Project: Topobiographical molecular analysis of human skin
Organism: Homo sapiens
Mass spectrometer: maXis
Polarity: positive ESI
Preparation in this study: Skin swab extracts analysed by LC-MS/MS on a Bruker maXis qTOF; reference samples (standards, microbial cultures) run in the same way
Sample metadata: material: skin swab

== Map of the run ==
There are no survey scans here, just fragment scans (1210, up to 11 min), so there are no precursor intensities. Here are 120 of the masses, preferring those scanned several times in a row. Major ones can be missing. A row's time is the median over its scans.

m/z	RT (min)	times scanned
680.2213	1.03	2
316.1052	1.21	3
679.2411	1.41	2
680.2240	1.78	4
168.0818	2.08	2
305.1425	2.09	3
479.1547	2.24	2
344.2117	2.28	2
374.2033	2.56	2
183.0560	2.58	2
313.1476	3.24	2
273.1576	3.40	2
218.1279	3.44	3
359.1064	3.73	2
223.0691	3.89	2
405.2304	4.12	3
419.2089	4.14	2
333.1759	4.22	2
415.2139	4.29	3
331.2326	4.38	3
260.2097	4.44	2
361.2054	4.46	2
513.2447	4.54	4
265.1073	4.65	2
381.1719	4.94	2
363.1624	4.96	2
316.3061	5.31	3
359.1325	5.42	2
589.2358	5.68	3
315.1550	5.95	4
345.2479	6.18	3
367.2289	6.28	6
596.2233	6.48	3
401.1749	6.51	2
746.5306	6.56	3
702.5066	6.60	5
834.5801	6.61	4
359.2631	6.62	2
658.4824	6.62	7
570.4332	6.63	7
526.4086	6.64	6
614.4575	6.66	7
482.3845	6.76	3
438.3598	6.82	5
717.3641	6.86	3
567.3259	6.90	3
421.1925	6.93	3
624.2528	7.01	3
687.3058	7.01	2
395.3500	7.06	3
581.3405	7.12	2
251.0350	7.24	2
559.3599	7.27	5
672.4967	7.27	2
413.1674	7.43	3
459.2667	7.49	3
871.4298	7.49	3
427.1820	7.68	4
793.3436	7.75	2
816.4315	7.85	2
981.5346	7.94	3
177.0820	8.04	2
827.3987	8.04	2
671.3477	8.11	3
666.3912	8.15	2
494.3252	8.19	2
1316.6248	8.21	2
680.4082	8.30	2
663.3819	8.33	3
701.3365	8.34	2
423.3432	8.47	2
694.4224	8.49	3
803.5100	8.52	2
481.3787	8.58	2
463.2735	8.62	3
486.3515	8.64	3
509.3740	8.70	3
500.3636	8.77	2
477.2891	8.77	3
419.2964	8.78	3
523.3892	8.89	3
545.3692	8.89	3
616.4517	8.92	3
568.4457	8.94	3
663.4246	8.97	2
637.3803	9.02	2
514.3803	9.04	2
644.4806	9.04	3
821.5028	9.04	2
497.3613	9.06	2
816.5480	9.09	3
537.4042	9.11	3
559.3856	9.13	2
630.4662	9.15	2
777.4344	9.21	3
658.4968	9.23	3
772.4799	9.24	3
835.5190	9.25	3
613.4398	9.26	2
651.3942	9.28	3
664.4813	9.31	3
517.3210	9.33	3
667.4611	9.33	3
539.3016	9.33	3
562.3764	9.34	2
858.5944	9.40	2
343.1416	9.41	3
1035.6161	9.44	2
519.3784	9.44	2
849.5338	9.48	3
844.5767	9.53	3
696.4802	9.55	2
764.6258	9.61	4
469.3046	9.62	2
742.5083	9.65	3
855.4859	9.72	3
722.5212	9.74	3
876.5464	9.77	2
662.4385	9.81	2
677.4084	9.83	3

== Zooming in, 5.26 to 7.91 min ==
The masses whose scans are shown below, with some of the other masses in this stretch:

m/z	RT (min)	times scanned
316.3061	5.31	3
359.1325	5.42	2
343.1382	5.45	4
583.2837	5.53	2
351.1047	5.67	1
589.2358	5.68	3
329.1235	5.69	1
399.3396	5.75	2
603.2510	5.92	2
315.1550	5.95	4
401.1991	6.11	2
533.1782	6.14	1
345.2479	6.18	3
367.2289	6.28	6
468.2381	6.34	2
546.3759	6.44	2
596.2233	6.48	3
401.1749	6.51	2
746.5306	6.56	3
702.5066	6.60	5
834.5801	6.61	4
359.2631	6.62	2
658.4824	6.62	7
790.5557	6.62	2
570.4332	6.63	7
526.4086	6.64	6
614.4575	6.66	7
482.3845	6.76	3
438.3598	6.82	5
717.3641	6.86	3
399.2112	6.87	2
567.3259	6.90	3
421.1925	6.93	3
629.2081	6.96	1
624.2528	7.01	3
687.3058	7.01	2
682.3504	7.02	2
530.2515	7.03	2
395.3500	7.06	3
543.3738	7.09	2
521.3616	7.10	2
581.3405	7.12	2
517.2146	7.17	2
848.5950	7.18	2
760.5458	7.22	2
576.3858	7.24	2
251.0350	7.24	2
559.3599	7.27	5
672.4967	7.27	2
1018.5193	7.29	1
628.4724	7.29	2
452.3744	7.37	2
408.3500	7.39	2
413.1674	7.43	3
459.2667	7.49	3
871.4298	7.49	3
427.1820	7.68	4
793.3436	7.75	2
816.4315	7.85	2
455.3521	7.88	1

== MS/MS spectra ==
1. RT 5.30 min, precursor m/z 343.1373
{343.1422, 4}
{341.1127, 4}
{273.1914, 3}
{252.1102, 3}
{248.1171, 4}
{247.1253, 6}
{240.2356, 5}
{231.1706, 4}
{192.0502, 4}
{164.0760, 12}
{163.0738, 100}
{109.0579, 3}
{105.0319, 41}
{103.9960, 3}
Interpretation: Ion formula probably C16H23O8+. This ion alone may not settle the call. (p = 0.64).
Peaks: 105.0319 = C7H5O+ | 163.0738 = C10H11O2+

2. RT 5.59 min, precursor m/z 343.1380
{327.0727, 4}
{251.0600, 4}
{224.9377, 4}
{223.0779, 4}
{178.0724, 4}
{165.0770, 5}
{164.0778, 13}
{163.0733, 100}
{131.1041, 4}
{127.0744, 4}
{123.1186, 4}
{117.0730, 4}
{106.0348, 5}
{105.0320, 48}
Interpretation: Ion formula probably C16H23O8+. (p = 0.65).
Structure candidates for C16H22O8 [M+H]+, most likely first: 0.10 O=C(OCCCOC1OC(CO)C(O)C(O)C1O)c1ccccc1 (in silico) | 0.90 not listed
Peaks: 105.0320 = C7H5O+ | 127.0744 = C7H11O2+ | 163.0733 = C10H11O2+ | 223.0779 = C8H15O7+

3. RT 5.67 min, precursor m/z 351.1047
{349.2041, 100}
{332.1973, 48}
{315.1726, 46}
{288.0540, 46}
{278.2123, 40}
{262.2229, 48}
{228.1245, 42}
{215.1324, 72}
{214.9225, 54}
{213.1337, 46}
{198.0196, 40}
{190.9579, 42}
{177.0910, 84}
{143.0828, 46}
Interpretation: Ion formula probably C16H16N4NaO4+. This ion alone may not settle the call.

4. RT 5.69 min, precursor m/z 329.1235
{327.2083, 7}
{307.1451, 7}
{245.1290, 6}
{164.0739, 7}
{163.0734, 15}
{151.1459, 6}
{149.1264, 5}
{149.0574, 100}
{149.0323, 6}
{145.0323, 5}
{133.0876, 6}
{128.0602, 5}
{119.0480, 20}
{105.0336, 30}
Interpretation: C16H17N4O4+; most likely C16H16N4O4 as [M+H]+. No structure assigned. (p = 0.80).
Peaks: 105.0336 = C7H5O+ | 119.0480 = C8H7O+ | 149.0323 = C7H5N2O2+ | 163.0734 = C10H11O2+ | 245.1290 = C14H17N2O2+ (C2N2O2 lost)

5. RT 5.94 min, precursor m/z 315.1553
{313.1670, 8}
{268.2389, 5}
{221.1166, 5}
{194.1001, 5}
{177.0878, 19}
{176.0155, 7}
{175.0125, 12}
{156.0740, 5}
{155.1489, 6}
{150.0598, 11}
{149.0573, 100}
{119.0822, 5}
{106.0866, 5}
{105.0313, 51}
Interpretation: Ion formula probably C17H24NaO4+. (p = 0.54).
Structure candidates for C17H24O4 [M+Na]+, most likely first: 0.18 2-octanoyloxyethyl benzoate, CCCCCCCC(=O)OCCOC(=O)c1ccccc1 | 0.05 2-(2-ethylhexanoyloxy)ethyl benzoate, CCCCC(CC)C(=O)OCCOC(=O)c1ccccc1 | 0.77 not listed
Peaks: 177.0878 = C9H14NaO2+ | 221.1166 = C13H17O3+ (C4H7NaO lost)

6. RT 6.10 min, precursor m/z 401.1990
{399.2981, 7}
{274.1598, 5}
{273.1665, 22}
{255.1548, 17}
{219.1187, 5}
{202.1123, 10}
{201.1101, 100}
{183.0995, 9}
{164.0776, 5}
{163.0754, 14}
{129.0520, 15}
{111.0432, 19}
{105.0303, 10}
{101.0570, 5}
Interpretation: C23H29O6+; most likely C23H28O6 as [M+H]+. No structure assigned. (p = 0.83). Class: Benzene and substituted derivatives. This scan alone may not settle the call.
Structure candidates for C23H28O6 [M+H]+, most likely first: 0.44 2-[2-(2-benzoyloxypropoxy)propoxy]propyl benzoate, CC(COC(=O)c1ccccc1)OCC(C)OCC(C)OC(=O)c1ccccc1 | 0.14 3-[3-(3-benzoyloxypropoxy)propoxy]propyl benzoate, O=C(OCCCOCCCOCCCOC(=O)c1ccccc1)c1ccccc1 | 0.42 not listed
Peaks: 111.0432 = C6H7O2+ | 129.0520 = C6H9O3+ | 163.0754 = C10H11O2+ | 183.0995 = C10H15O3+ | 201.1101 = C10H17O4+ | 255.1548 = C14H23O4+

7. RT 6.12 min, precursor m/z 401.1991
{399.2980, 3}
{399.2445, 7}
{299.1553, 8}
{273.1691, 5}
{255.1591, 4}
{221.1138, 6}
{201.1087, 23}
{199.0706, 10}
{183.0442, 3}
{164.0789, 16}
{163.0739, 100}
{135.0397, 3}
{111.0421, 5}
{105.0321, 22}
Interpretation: C23H29O6+; most likely C23H28O6 as [M+H]+. No structure assigned. (p = 0.86).
Structure candidates for C23H28O6 [M+H]+, most likely first: 0.48 2-[2-(2-benzoyloxypropoxy)propoxy]propyl benzoate, CC(COC(=O)c1ccccc1)OCC(C)OCC(C)OC(=O)c1ccccc1 | 0.16 3-[3-(3-benzoyloxypropoxy)propoxy]propyl benzoate, O=C(OCCCOCCCOCCCOC(=O)c1ccccc1)c1ccccc1 | 0.36 not listed
Peaks: 105.0321 = C7H5O+ | 111.0421 = C6H7O2+ | 163.0739 = C10H11O2+ | 201.1087 = C10H17O4+ | 221.1138 = C13H17O3+ | 255.1591 = C14H23O4+

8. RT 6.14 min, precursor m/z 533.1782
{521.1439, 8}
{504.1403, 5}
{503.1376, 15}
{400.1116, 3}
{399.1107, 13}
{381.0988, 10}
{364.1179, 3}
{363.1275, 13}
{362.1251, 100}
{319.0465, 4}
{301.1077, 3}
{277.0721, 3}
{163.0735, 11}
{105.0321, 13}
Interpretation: Ion formula probably C30H29O9+. This ion alone may not settle the call. (p = 0.58).
Peaks: 105.0321 = C7H5O+ | 163.0735 = C10H11O2+ | 381.0988 = C21H17O7+

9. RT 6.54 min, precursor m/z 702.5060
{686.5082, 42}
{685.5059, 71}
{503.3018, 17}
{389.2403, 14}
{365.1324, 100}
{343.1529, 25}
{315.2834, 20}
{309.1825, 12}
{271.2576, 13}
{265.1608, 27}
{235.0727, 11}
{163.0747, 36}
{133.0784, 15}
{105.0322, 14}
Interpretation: Ion formula probably C38H73NO8P+. This spectrum alone may not be enough to confirm it. (p = 0.64).
Peaks: 105.0322 = C7H5O+ | 163.0747 = C10H11O2+ | 389.2403 = C20H38O5P+

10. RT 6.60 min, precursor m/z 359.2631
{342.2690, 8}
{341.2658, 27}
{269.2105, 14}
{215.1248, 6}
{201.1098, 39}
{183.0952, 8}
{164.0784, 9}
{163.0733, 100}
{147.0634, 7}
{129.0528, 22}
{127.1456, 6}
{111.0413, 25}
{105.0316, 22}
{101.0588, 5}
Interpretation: Probably not a sample metabolite as such: magnesium adduct ion, MgC17H36N4ONa+. (p = 0.52)

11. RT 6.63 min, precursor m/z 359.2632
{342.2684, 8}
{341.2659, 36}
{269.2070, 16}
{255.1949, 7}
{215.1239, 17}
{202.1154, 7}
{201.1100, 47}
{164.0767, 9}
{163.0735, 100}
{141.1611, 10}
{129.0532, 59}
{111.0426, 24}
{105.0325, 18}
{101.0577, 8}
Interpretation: Probably not a sample metabolite as such: magnesium adduct ion, MgC17H36N4ONa+. (p = 0.52)

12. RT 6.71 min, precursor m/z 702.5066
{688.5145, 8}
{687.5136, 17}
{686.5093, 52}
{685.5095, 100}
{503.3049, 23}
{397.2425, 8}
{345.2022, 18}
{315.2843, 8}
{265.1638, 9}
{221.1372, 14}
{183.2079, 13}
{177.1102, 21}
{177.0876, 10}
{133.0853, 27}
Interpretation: Ion formula probably C38H73NO8P+. This spectrum alone may not be enough to confirm it.

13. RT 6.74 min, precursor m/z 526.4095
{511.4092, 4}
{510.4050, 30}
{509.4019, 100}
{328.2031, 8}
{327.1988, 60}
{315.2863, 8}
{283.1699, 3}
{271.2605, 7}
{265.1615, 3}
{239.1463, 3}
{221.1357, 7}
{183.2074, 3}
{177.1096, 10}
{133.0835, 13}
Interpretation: Ion formula probably C30H56NO6+. This ion alone may not settle the call. (p = 0.55).
Peaks: 271.2605 = C17H35O2+ | 315.2863 = C19H39O3+

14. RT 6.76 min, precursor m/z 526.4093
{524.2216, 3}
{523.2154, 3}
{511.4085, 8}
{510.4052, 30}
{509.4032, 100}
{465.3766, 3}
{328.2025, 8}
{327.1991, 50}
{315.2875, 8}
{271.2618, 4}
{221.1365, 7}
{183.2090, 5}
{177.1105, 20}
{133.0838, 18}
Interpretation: Ion formula probably C30H56NO6+. This ion alone may not settle the call. (p = 0.70).
Peaks: 183.2090 = C13H27+ | 271.2618 = C17H35O2+ | 315.2875 = C19H39O3+

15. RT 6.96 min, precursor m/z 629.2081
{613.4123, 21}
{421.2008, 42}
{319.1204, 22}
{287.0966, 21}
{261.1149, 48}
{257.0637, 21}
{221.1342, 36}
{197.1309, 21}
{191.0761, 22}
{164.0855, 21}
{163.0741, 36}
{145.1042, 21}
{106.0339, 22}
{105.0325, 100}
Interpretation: Ion formula probably C26H38NaO16+. This ion alone may not settle the call. (p = 0.67).
Peaks: 105.0325 = C7H5O+ | 163.0741 = C10H11O2+ | 287.0966 = C9H19O10+ | 319.1204 = C10H23O11+

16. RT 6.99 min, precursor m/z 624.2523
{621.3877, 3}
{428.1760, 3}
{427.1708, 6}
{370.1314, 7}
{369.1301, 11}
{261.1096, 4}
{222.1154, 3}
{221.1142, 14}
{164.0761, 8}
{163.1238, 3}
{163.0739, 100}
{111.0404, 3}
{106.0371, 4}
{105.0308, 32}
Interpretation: Ion formula probably C26H42NO16+. This scan alone may not settle the call. (p = 0.77).
Peaks: 163.0739 = C10H11O2+ | 221.1142 = C13H17O3+ | 261.1096 = C15H17O4+ | 370.1314 = C13H24NO11+ | 427.1708 = C24H27O7+

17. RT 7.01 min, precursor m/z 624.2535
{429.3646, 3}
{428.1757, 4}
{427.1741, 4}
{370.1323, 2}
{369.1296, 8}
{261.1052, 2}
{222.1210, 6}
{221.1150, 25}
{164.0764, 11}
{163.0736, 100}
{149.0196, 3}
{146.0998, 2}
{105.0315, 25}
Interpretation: Ion formula probably C26H42NO16+. This scan alone may not settle the call. (p = 0.70).
Peaks: 105.0315 = C7H5O+ | 163.0736 = C10H11O2+ | 221.1150 = C13H17O3+

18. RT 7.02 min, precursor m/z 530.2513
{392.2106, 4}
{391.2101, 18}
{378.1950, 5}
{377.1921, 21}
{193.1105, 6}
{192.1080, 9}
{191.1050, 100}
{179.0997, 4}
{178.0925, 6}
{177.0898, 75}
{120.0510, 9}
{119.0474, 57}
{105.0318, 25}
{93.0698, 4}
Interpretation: Ion formula probably C32H36NO6+. (p = 0.53).
Peaks: 93.0698 = C7H9+ | 105.0318 = C7H5O+ | 119.0474 = C8H7O+ | 177.0898 = C11H13O2+ | 191.1050 = C12H15O2+ | 391.2101 = C22H31O6+

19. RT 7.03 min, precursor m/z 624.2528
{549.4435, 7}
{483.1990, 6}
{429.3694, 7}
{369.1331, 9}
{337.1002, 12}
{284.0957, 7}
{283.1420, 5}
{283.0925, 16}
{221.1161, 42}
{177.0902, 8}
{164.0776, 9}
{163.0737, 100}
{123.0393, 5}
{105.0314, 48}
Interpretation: Ion formula probably C26H42NO16+. This scan alone may not settle the call. (p = 0.70).
Peaks: 105.0314 = C7H5O+ | 163.0737 = C10H11O2+ | 177.0902 = C11H13O2+ | 221.1161 = C13H17O3+ | 283.0925 = C17H15O4+ | 369.1331 = C14H25O11+ | 483.1990 = C20H35O13+

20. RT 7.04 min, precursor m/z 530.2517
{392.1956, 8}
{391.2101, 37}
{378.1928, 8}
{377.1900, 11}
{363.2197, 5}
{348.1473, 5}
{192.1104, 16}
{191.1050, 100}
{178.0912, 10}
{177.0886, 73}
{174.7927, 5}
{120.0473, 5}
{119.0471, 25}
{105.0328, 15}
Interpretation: Ion formula probably C32H36NO6+. (p = 0.53).
Peaks: 105.0328 = C7H5O+ | 119.0471 = C8H7O+ | 177.0886 = C11H13O2+ | 191.1050 = C12H15O2+ | 378.1928 = C20H28NO6+ | 391.2101 = C22H31O6+

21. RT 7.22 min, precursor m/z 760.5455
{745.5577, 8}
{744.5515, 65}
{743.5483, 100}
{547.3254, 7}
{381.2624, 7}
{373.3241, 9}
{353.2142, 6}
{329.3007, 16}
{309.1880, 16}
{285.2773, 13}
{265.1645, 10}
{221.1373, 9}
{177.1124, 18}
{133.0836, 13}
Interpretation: Ion formula probably C37H78NO14+.

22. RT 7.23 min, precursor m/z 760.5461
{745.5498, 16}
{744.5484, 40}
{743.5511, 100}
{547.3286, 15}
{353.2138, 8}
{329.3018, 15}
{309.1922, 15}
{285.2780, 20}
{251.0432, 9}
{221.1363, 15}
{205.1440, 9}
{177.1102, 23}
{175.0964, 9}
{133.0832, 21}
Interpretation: Ion formula probably C37H78NO14+.

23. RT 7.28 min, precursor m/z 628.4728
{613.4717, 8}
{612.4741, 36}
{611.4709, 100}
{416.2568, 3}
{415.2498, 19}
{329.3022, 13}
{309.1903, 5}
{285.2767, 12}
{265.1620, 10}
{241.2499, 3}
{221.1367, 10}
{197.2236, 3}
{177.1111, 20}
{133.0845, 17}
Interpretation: Tentatively Squalamine, CC(C)C(CCC(C)C1CCC2C3C(O)CC4CC(NCCCNCCCCN)CCC4(C)C3CCC12C)OS(=O)(=O)O or a related isomer (C34H65N3O5S, [M+H]+). (p = 0.50).
Structure candidates for C34H65N3O5S [M+H]+, most likely first: 0.37 Squalamine, CC(C)C(CCC(C)C1CCC2C3C(O)CC4CC(NCCCNCCCCN)CCC4(C)C3CCC12C)OS(=O)(=O)O | 0.63 not listed
Peaks: 265.1620 = C16H25OS+ | 285.2767 = C18H37O2+ | 329.3022 = C20H41O3+ | 415.2498 = C22H39O5S+

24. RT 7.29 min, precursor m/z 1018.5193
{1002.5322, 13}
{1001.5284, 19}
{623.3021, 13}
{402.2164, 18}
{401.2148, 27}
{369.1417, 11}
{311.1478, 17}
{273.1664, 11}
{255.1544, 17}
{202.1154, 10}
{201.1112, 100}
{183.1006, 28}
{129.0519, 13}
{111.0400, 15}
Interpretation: Ion formula probably C49H80NO21+. (p = 0.56).
Peaks: 183.1006 = C10H15O3+ | 201.1112 = C10H17O4+ | 273.1664 = C14H25O5+ | 311.1478 = C16H23O6+ | 401.2148 = C20H33O8+

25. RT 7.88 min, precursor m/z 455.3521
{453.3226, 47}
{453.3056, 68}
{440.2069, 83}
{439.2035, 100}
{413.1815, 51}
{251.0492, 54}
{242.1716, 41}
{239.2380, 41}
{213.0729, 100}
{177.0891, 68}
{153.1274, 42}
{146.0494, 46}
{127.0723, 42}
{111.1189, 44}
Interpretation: Ion formula probably C30H47O3+. This ion alone may not settle the call.

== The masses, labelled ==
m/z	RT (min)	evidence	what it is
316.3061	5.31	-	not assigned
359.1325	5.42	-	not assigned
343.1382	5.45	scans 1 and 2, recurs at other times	tentatively C16H23O8+ (perhaps background, or a peak's tail)
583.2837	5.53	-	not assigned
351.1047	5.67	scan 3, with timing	probably [M+Na]+ of the molecule that gives 329.1235 (C16H16N4O4)
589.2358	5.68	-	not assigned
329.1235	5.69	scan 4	probably C16H16N4O4 [M+H]+
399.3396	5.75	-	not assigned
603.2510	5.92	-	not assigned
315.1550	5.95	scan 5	tentatively C17H24NaO4+
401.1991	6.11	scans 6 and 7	probably C23H28O6 [M+H]+
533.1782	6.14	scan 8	tentatively C30H29O9+
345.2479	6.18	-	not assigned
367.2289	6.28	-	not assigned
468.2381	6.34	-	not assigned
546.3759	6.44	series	likely an ethoxylated polymer, in a series with steps of C2H4O
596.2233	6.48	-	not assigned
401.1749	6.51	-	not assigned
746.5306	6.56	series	likely an ethoxylated polymer, in a series with steps of C2H4O
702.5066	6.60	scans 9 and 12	tentatively C38H73NO8P+, in a PEG-type series, so probably a contaminant
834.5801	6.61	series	likely an ethoxylated polymer, in a series with steps of C2H4O
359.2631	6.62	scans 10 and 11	probably a magnesium adduct ion
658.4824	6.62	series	likely an ethoxylated polymer, in a series with steps of C2H4O
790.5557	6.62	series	likely an ethoxylated polymer, in a series with steps of C2H4O
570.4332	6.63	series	likely an ethoxylated polymer, in a series with steps of C2H4O
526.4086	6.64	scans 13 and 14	tentatively C30H56NO6+, in a PEG-type series, so probably a contaminant
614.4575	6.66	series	likely an ethoxylated polymer, in a series with steps of C2H4O
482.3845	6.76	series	likely an ethoxylated polymer, in a series with steps of C2H4O
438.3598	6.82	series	likely an ethoxylated polymer, in a series with steps of C2H4O
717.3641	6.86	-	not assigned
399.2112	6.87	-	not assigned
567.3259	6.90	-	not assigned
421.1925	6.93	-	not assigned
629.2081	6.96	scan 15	tentatively C26H38NaO16+
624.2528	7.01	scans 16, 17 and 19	tentatively C26H42NO16+
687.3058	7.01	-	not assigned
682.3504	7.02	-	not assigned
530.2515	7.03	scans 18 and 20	tentatively C32H36NO6+
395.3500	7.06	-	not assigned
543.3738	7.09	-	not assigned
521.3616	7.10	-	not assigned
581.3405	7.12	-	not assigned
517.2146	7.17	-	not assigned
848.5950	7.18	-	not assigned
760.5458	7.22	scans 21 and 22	tentatively C37H78NO14+
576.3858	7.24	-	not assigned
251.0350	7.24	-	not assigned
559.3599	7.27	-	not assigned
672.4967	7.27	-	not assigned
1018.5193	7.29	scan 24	tentatively C49H80NO21+
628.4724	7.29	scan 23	tentatively Squalamine or an isomer, C34H65N3O5S [M+H]+
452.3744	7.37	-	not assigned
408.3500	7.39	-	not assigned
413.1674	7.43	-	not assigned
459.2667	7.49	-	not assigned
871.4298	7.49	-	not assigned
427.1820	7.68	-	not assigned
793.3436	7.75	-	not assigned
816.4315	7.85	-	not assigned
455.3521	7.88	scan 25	tentatively C30H47O3+

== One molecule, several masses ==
- At 5.69 min, 2 masses probably come from one molecule, C16H16N4O4: 329.1235 [M+H]+ and 351.1047 [M+Na]+.